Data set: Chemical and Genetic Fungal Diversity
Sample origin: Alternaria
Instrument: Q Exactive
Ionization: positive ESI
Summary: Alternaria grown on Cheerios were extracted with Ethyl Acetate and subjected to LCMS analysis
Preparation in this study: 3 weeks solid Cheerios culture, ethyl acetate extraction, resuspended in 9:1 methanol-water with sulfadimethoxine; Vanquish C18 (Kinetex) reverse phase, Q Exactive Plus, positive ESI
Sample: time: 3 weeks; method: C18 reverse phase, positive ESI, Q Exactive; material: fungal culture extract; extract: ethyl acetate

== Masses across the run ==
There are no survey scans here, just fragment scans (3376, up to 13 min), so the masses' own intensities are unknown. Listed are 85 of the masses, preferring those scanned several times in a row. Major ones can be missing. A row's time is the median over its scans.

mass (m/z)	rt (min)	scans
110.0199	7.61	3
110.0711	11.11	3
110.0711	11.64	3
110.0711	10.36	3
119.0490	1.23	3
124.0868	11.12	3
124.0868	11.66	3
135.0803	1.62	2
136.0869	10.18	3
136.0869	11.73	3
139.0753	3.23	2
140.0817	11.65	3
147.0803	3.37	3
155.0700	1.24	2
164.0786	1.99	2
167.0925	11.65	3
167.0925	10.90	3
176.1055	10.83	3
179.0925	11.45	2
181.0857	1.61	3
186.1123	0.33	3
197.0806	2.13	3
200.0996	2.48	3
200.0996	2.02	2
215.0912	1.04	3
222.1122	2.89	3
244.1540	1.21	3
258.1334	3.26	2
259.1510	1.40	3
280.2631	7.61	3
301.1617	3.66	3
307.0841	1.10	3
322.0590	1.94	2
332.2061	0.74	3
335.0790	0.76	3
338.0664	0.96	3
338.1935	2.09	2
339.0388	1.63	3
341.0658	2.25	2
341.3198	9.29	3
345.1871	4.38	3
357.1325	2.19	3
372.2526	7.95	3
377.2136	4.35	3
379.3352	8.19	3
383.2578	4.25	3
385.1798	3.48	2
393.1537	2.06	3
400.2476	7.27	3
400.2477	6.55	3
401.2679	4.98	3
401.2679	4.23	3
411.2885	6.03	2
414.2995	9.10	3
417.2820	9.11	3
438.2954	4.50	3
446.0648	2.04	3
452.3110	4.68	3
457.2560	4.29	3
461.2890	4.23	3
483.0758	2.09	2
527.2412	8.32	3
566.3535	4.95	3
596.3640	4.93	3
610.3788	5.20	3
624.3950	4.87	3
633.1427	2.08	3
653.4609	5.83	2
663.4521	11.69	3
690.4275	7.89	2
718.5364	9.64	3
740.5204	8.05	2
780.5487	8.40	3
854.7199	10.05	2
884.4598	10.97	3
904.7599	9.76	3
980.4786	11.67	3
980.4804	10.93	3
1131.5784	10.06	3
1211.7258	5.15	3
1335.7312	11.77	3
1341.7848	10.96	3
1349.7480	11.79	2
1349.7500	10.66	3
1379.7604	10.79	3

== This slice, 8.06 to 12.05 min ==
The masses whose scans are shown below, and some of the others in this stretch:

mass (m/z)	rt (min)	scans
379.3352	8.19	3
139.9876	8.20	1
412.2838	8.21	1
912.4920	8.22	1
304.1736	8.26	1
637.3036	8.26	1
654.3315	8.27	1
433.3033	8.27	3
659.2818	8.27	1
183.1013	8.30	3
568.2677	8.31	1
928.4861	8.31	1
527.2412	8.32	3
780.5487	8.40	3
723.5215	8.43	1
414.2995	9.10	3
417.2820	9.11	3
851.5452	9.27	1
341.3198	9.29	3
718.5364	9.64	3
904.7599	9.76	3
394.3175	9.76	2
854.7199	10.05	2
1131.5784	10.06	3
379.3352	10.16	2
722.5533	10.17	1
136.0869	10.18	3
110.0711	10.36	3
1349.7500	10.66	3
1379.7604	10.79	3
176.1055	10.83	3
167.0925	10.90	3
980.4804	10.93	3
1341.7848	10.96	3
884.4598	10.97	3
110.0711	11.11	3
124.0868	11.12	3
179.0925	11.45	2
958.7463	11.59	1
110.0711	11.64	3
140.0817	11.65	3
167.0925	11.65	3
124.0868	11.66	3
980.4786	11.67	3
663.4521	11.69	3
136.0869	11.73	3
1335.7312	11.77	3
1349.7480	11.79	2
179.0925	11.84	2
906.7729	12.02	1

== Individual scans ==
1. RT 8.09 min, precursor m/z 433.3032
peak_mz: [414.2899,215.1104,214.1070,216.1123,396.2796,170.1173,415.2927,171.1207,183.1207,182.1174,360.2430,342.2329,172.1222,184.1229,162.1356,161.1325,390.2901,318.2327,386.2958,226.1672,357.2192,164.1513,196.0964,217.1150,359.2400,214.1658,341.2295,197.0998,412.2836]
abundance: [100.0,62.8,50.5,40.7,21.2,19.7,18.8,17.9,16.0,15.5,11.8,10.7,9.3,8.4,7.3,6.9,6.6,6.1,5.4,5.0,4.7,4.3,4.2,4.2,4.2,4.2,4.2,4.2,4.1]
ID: Fragments with one fitting formula: 170.1173 C9H16NO2+, 161.1325 C12H17+.

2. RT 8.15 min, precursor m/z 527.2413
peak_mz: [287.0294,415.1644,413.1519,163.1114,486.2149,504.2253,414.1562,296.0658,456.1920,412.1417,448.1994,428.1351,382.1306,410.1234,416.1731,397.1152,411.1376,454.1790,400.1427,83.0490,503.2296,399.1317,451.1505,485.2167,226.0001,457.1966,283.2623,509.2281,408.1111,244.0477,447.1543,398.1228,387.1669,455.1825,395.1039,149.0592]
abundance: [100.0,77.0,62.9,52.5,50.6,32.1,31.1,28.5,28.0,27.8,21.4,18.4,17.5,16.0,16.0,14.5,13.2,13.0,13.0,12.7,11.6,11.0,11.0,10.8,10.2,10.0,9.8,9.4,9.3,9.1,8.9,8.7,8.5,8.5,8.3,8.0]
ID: Candidate ion formulas, none certain: C25H39N2O8S+ 0.58. If C25H39N2O8S+: peaks explained: 486.2149 C23H36NO8S+, 455.1825 C21H31N2O7S+, 448.1994 C20H34NO8S+, 428.1351 C19H26NO8S+, 416.1731 C19H30NO7S+, 413.1519 C22H25N2O4S+, 412.1417 C19H26NO7S+, 411.1376 C22H23N2O4S+, 400.1427 C18H26NO7S+, 382.1306 C18H24NO6S+, 287.0294 C13H7N2O6+, 283.2623 C18H35O2+, 244.0477 C6H14NO7S+, 163.1114 C11H15O+, 149.0592 C9H9O2+, 83.0490 C5H7O+.

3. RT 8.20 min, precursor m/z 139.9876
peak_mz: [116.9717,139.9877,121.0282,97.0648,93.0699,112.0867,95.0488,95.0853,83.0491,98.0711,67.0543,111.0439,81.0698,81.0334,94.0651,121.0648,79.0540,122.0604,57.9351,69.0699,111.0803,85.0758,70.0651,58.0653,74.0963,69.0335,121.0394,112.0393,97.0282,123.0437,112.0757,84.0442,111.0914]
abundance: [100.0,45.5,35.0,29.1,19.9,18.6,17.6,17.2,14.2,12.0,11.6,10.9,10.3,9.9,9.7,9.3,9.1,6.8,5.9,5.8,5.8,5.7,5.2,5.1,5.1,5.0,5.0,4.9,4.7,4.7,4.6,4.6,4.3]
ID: No confident match or formula.

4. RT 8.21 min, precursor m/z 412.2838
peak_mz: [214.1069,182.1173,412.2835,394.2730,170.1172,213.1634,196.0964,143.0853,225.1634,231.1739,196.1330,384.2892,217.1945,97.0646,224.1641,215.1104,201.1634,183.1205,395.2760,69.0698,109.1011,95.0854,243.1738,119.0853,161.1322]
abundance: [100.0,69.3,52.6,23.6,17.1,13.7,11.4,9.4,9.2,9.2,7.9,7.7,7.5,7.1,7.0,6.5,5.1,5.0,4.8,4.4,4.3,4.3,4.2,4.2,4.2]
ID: The ion is C26H38NO3+. Estimated probability 0.99. Likely class: Prenol lipids.
Fragment ions: 412.2835: C26H38NO3+ (precursor); 394.2730: C26H36NO2+ loss of H2O; 384.2892: C25H38NO2+ loss of CO; 243.1738: C17H23O+; 231.1739: C16H23O+; 225.1634: C17H21+; 224.1641: C13H22NO2+; 217.1945: C16H25+; 213.1634: C16H21+; 201.1634: C15H21+; 196.1330: C11H18NO2+; 196.0964: C10H14NO3+; 182.1173: C10H16NO2+; 170.1172: C9H16NO2+; 161.1322: C12H17+; 143.0853: C11H11+; 119.0853: C9H11+; 109.1011: C8H13+; 97.0646: C6H9O+; 95.0854: C7H11+; 69.0698: C5H9+

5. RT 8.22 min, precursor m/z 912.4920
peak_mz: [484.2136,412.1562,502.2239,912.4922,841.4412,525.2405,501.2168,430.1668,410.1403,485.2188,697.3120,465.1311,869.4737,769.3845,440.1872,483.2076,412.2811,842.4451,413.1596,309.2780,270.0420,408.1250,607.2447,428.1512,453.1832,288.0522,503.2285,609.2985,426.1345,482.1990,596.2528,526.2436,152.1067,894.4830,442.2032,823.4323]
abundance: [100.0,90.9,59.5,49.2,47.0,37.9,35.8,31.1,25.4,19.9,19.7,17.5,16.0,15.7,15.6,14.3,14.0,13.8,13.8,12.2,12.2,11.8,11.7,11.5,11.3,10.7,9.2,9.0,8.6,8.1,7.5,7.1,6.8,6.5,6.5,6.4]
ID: Fragments with one fitting formula: 152.1067 C9H14NO+.

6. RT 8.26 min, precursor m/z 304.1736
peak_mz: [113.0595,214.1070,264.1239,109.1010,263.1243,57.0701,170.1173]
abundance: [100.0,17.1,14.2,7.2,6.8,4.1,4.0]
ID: Best ion formula, uncertain: C14H26NO6+. Estimated probability 0.77.
Fragment ions: 214.1070: C10H16NO4+ loss of C4H10O2; 170.1173: C9H16NO2+; 113.0595: C6H9O2+; 109.1010: C8H13+; 57.0701: C4H9+

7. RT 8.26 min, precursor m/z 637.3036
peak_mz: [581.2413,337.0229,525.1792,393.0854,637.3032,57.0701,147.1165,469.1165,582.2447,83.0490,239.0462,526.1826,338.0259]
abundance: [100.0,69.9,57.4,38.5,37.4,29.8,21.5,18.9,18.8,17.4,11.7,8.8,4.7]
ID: Best ion formula, uncertain: C33H51O8P2+. Estimated probability 0.58.
Chance of each structure for C33H50O8P2 [M+H]+: CC(C)(C)c1ccc(OP2(=O)OCC3(CO2)COP(=O)(Oc2ccc(C(C)(C)C)cc2C(C)(C)C)OC3)c(C(C)(C)C)c1, p=47%; none of these, p=53%
Fragment ions: 637.3032: C33H51O8P2+ (precursor); 581.2413: C29H43O8P2+ loss of C4H8; 525.1792: C25H35O8P2+; 469.1165: C21H27O8P2+; 393.0854: C15H23O8P2+; 337.0229: C11H15O8P2+; 239.0462: C11H12O4P+; 147.1165: C11H15+; 83.0490: C5H7O+; 57.0701: C4H9+

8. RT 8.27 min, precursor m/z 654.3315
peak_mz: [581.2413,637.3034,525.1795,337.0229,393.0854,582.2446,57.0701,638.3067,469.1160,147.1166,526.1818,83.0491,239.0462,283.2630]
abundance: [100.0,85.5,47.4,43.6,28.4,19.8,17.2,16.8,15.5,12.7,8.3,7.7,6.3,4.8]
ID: [M+NH4]+ of C33H50O8P2; best candidate, uncertain: CC(C)(C)c1ccc(OP2(=O)OCC3(CO2)COP(=O)(Oc2ccc(C(C)(C)C)cc2C(C)(C)C)OC3)c(C(C)(C)C)c1. A better scan would help confirm this. Estimated probability 0.60.
Chance of each structure for C33H50O8P2 [M+NH4]+: CC(C)(C)c1ccc(OP2(=O)OCC3(CO2)COP(=O)(Oc2ccc(C(C)(C)C)cc2C(C)(C)C)OC3)c(C(C)(C)C)c1, p=60%; none of these, p=40%
Fragment ions: 637.3034: C33H51O8P2+ loss of NH3; 581.2413: C29H43O8P2+ loss of C4H11N; 525.1795: C25H35O8P2+; 469.1160: C21H27O8P2+; 393.0854: C15H23O8P2+; 337.0229: C11H15O8P2+; 283.2630: C18H35O2+; 239.0462: C11H12O4P+; 147.1166: C11H15+; 83.0491: C5H7O+; 57.0701: C4H9+

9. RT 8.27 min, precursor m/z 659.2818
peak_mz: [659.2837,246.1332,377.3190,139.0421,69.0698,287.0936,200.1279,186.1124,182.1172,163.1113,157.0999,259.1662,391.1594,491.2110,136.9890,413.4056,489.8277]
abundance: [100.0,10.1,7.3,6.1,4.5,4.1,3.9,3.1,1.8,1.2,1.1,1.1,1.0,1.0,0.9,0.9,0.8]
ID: Fragments with one fitting formula: 163.1113 C11H15O+, 69.0698 C5H9+.

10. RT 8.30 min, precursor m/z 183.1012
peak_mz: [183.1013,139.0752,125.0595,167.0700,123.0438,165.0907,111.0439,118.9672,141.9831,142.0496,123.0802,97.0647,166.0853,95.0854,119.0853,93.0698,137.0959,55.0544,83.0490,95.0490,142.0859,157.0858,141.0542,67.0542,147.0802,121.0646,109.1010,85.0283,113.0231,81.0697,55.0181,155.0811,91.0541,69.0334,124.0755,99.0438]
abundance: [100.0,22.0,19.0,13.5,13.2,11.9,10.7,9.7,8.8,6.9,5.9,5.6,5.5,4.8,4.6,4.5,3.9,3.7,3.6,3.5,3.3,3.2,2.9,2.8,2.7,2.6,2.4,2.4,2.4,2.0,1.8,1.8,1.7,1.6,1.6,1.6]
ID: Likely formula C10H14O3 ([M+H]+, ion C10H15O3+). Estimated probability 0.84.
Fragment ions: 183.1013: C10H15O3+ (precursor); 167.0700: C9H11O3+ loss of CH4; 165.0907: C10H13O2+ loss of H2O; 157.0858: C8H13O3+ loss of C2H2; 147.0802: C10H11O+ loss of 2 H2O; 141.0542: C7H9O3+ loss of C3H6; 139.0752: C8H11O2+ loss of C2H4O; 137.0959: C9H13O+ loss of CH2O2; 125.0595: C7H9O2+ loss of C3H6O; 123.0802: C8H11O+ loss of C2H4O2; 123.0438: C7H7O2+ loss of C3H8O; 121.0646: C8H9O+ loss of C2H6O2; 119.0853: C9H11+ loss of CH2O2 + H2O; 113.0231: C5H5O3+ loss of C5H10; 111.0439: C6H7O2+ loss of C4H8O; 109.1010: C8H13+ loss of C2H2O3; 99.0438: C5H7O2+ loss of C5H8O; 97.0647: C6H9O+ loss of C4H6O2; 95.0854: C7H11+ loss of C3H4O3; 95.0490: C6H7O+ loss of C4H8O2; 93.0698: C7H9+ loss of C3H6O3; 91.0541: C7H7+ loss of C3H8O3; 85.0283: C4H5O2+ loss of C6H10O; 83.0490: C5H7O+; 81.0697: C6H9+; 69.0334: C4H5O+; 67.0542: C5H7+; 55.0544: C4H7+; 55.0181: C3H3O+

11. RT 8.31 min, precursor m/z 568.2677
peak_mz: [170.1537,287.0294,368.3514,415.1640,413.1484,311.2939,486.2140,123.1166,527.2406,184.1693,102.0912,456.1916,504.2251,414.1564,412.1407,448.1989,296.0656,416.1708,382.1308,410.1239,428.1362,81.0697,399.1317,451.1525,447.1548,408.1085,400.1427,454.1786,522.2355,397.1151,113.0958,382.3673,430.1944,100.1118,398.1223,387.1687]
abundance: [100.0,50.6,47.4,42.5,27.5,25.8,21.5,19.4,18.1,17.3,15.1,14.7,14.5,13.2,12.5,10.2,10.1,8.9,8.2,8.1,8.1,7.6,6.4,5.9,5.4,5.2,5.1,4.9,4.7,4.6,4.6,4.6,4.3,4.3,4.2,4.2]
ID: Fragments with one fitting formula: 170.1537 C10H20NO+, 123.1166 C9H15+, 102.0912 C5H12NO+, 81.0697 C6H9+.

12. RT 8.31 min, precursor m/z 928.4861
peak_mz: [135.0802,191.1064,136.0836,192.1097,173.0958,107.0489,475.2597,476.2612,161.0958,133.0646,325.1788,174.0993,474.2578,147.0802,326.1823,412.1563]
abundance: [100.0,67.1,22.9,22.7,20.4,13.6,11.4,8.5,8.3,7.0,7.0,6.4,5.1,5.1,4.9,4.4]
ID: Best ion formula, uncertain: C57H68NO10+. What was isolated is the M+2 isotope of that ion. Estimated probability 0.69.

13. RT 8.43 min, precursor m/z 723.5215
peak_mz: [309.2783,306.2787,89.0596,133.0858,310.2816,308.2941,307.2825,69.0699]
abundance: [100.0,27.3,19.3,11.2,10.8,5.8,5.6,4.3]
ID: The ion is C38H75O12+. Estimated probability 0.97.
Fragment ions: 309.2783: C20H37O2+; 133.0858: C6H13O3+; 89.0596: C4H9O2+; 69.0699: C5H9+

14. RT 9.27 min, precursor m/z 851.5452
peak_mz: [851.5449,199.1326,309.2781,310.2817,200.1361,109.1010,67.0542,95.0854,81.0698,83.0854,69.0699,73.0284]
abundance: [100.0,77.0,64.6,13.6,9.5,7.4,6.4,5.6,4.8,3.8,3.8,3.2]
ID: Fragments with one fitting formula: 109.1010 C8H13+, 95.0854 C7H11+, 81.0698 C6H9+, 67.0542 C5H7+.

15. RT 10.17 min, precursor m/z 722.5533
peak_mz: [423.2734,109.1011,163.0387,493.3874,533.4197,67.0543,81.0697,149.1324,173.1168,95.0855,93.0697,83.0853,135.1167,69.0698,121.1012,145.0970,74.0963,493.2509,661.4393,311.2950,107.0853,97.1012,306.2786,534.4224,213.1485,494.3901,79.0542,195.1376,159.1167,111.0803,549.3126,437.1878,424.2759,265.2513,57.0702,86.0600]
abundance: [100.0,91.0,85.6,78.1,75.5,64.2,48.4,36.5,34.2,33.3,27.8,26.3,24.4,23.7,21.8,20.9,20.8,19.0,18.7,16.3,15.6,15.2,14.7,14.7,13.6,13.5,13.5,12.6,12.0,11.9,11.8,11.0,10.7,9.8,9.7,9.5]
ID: The ion is C42H76NO8+. Estimated probability 0.93. Likely class: Glycerolipids.
Fragment ions: 533.4197: C33H57O5+; 493.3874: C30H53O5+; 423.2734: C24H39O6+; 311.2950: C20H39O2+; 306.2786: C20H36NO+; 265.2513: C18H33O+; 213.1485: C12H21O3+; 195.1376: C12H19O2+; 173.1168: C9H17O3+; 163.0387: C9H7O3+; 159.1167: C12H15+; 149.1324: C11H17+; 135.1167: C10H15+; 121.1012: C9H13+; 111.0803: C7H11O+; 109.1011: C8H13+; 107.0853: C8H11+; 97.1012: C7H13+; 95.0855: C7H11+; 93.0697: C7H9+; 83.0853: C6H11+; 81.0697: C6H9+; 79.0542: C6H7+; 69.0698: C5H9+; 67.0543: C5H7+; 57.0702: C4H9+

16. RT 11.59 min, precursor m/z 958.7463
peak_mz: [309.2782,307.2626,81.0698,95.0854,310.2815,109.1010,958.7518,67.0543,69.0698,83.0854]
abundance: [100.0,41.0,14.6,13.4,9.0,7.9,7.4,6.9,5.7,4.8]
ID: Best ion formula, uncertain: C59H101NNaO7+. This ion alone may not settle the call. Estimated probability 0.61.
Fragment ions: 958.7518: C59H101NNaO7+ (precursor); 309.2782: C20H37O2+; 307.2626: C20H35O2+; 109.1010: C8H13+; 95.0854: C7H11+; 83.0854: C6H11+; 81.0698: C6H9+; 69.0698: C5H9+; 67.0543: C5H7+

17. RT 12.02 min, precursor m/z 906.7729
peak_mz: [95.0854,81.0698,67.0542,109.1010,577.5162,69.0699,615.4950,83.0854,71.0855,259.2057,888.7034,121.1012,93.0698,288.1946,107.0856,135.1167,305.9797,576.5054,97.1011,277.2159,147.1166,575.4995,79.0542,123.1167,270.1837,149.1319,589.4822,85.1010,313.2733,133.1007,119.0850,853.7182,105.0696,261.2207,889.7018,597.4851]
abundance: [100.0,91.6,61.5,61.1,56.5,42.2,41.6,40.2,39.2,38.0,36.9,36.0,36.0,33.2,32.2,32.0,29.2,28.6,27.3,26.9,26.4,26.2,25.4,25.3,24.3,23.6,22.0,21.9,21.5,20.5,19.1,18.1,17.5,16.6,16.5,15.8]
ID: The ion is C55H104NO8+. Estimated probability 0.93. Likely class: Glycerolipids.
Fragment ions: 589.4822: C37H65O5+; 577.5162: C37H69O4+; 313.2733: C19H37O3+; 288.1946: C18H26NO2+; 277.2159: C18H29O2+; 261.2207: C18H29O+; 259.2057: C18H27O+; 149.1319: C11H17+; 147.1166: C11H15+; 135.1167: C10H15+; 133.1007: C10H13+; 123.1167: C9H15+; 121.1012: C9H13+; 119.0850: C9H11+; 109.1010: C8H13+; 107.0856: C8H11+; 105.0696: C8H9+; 97.1011: C7H13+; 95.0854: C7H11+; 93.0698: C7H9+; 85.1010: C6H13+; 83.0854: C6H11+; 81.0698: C6H9+; 79.0542: C6H7+; 71.0855: C5H11+; 69.0699: C5H9+; 67.0542: C5H7+

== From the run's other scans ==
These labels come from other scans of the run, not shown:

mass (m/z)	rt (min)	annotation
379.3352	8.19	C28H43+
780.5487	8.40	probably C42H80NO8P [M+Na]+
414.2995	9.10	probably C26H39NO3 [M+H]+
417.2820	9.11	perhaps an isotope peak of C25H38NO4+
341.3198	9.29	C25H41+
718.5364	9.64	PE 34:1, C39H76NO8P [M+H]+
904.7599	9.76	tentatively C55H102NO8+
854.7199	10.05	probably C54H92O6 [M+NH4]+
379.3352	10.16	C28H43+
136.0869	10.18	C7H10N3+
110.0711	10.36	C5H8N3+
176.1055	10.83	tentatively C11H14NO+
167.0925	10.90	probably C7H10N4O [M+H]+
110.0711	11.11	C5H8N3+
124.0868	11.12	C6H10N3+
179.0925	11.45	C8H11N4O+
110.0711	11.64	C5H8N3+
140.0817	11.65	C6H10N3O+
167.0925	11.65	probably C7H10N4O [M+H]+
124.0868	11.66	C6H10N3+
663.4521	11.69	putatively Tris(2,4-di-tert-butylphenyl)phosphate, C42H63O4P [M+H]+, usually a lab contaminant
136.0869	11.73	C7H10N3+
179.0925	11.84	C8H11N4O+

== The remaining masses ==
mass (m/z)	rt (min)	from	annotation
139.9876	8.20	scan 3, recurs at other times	no label (perhaps background, or a peak's tail)
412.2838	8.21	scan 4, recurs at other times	C26H38NO3+ (perhaps background, or a peak's tail)
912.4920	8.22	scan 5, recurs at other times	no label (perhaps background, or a peak's tail)
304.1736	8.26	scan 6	tentatively C14H26NO6+
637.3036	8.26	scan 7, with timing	probably [M+H]+ of the molecule that gives 654.3315 (C33H50O8P2), usually a lab contaminant
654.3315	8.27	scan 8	tentatively CC(C)(C)c1ccc(OP2(=O)OCC3(CO2)COP(=O)(Oc2ccc(C(C)(C)C)cc2C(C)(C)C)OC3)c(C(C)(C)C)c1, C33H50O8P2 [M+NH4]+, usually a lab contaminant
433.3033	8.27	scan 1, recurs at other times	no label (perhaps background, or a peak's tail)
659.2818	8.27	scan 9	no label
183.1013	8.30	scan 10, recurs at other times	probably C10H14O3 [M+H]+ (perhaps background, or a peak's tail)
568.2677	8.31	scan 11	no label
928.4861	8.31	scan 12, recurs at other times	perhaps an isotope peak of C57H68NO10+ (perhaps background, or a peak's tail)
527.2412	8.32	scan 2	no label
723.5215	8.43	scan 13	C38H75O12+
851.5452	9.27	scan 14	no label
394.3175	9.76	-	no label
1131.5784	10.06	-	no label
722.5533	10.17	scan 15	C42H76NO8+
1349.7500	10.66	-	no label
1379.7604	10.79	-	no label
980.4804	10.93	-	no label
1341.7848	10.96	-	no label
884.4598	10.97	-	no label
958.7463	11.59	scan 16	tentatively C59H101NNaO7+
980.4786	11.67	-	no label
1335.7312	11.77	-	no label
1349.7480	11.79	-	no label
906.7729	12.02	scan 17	C55H104NO8+

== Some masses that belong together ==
- At 8.27 min, 2 masses probably come from one molecule, tentatively CC(C)(C)c1ccc(OP2(=O)OCC3(CO2)COP(=O)(Oc2ccc(C(C)(C)C)cc2C(C)(C)C)OC3)c(C(C)(C)C)c1 (C33H50O8P2), usually a lab contaminant: 654.3315 [M+NH4]+ and 637.3036 [M+H]+.